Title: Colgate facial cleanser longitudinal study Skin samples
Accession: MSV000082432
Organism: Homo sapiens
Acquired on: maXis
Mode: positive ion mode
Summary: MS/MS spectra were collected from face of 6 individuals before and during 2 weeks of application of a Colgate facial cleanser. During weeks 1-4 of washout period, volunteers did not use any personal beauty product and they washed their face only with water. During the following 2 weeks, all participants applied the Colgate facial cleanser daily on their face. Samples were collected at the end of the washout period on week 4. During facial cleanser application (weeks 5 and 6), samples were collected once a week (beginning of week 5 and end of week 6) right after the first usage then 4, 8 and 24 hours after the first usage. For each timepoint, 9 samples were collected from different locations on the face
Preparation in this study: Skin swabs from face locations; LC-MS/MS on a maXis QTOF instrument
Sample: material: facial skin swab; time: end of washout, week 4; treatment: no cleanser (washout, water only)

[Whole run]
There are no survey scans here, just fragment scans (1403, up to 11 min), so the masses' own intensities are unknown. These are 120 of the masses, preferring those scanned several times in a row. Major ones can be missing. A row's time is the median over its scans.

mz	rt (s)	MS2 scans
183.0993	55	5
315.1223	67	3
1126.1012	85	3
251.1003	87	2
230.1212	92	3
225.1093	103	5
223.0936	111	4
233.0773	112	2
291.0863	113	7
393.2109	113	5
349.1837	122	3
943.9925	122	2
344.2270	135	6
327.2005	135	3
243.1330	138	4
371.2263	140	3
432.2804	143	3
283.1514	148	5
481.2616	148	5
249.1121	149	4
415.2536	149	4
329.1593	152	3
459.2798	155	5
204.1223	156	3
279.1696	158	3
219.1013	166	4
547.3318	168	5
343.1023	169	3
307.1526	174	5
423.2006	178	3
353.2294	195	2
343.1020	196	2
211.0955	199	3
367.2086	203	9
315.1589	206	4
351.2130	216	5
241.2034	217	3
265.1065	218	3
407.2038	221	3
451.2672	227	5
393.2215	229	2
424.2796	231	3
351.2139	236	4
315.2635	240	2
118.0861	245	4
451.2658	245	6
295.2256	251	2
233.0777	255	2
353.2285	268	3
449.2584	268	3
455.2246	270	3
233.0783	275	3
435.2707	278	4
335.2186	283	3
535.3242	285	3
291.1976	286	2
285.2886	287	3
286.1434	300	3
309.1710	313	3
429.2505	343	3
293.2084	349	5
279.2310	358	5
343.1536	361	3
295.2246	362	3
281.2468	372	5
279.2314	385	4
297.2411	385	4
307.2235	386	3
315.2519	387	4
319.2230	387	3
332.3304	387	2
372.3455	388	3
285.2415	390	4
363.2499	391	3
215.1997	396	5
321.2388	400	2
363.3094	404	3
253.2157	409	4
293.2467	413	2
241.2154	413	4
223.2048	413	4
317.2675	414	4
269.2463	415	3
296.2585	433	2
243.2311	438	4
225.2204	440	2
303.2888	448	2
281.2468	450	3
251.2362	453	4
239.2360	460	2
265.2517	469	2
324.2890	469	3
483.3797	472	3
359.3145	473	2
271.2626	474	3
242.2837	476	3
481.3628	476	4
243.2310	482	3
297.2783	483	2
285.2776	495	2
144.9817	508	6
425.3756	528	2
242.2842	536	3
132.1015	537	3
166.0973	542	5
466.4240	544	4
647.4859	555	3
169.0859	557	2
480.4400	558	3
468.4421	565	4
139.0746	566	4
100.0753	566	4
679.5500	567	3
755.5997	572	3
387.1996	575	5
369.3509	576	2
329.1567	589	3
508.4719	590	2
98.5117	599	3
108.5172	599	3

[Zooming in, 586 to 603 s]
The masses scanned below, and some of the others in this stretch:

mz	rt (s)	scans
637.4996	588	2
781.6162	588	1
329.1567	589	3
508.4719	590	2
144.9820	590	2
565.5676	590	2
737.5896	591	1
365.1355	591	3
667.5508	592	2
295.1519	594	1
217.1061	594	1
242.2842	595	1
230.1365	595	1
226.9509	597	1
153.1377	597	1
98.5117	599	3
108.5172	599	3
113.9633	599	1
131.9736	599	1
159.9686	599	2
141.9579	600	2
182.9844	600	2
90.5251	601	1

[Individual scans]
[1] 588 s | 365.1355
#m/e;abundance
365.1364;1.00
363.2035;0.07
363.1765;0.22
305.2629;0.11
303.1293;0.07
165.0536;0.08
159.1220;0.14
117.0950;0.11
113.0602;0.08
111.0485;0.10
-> Ion formula C20H22NaO5+; adduct and structure open. Another ion of the same compound would help confirm this.

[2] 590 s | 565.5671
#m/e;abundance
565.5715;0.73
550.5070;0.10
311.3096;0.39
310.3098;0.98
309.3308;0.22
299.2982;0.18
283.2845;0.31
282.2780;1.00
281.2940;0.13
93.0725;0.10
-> No formula scored well. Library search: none.

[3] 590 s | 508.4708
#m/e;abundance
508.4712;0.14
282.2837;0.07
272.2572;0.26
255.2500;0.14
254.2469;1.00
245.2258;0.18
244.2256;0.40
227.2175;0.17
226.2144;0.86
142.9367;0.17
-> Likely the lipid Cer 32:2;O2 (C32H61NO3, [M+H]+).
Peak formulas, by exact mass: 226.2144 C14H28NO+; 244.2256 C14H30NO2+; 245.2258 C18H29+; 254.2469 C16H32NO+; 272.2572 C16H34NO2+; 508.4712 precursor

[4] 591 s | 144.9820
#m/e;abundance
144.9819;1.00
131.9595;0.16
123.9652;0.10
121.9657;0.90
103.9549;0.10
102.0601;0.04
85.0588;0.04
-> Best ion formula, uncertain: C5H2N2NaS+. This scan alone may not settle the call. Some main peaks are unassigned, so the spectrum may be mixed.

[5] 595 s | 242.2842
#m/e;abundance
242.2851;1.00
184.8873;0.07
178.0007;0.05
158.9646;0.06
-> Ion formula C16H36N+; adduct and structure open.

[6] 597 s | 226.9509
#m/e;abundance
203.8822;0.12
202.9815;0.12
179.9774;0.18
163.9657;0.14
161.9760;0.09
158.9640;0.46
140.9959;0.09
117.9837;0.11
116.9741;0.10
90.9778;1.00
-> Reads as salt cluster ion.

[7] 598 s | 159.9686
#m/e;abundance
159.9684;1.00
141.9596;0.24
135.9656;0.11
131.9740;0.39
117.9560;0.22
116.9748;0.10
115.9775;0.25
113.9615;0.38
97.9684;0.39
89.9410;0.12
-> Reads as inorganic or metal-containing ion.

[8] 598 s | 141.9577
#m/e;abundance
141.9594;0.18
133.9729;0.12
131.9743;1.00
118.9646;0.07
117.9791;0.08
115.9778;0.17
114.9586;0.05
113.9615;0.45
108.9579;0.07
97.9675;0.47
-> Reads as inorganic or metal-containing ion.

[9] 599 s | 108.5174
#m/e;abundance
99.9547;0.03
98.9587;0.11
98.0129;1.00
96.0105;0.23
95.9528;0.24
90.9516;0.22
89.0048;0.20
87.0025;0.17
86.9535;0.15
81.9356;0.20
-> Reads as inorganic or metal-containing ion. This scan alone may not settle the call.

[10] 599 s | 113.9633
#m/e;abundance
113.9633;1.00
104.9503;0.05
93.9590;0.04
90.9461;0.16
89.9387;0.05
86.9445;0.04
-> Reads as inorganic or metal-containing ion. This scan alone may not settle the call.

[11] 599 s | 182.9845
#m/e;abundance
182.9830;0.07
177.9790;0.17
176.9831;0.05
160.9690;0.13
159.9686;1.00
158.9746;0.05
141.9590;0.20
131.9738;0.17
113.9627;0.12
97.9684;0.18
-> Reads as inorganic or metal-containing ion.

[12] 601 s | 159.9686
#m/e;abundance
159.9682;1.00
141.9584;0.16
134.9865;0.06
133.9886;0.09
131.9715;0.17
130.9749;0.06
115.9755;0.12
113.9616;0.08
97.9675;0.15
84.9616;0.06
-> Reads as inorganic or metal-containing ion.

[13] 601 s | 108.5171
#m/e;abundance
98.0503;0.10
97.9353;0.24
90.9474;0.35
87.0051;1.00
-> Reads as inorganic or metal-containing ion. This scan alone may not settle the call.

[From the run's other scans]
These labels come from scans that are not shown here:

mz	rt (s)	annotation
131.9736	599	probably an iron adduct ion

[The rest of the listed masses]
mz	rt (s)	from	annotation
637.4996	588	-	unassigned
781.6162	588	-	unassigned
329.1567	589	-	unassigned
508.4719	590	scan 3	likely Cer 32:2;O2, C32H61NO3 [M+H]+
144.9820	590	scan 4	tentatively C5H2N2NaS+ (the spectrum may be mixed)
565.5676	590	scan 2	unassigned
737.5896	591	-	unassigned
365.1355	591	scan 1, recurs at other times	probably C20H22NaO5+ (perhaps background, or a peak's tail)
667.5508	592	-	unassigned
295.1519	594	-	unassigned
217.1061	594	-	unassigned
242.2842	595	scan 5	probably C16H36N+
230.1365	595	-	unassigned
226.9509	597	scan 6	probably a salt cluster ion
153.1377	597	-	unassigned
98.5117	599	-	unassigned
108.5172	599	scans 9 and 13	probably an inorganic or metal-containing ion
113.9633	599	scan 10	probably an inorganic or metal-containing ion
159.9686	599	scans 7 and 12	probably an inorganic or metal-containing ion
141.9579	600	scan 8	probably an inorganic or metal-containing ion
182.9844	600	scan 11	probably an inorganic or metal-containing ion
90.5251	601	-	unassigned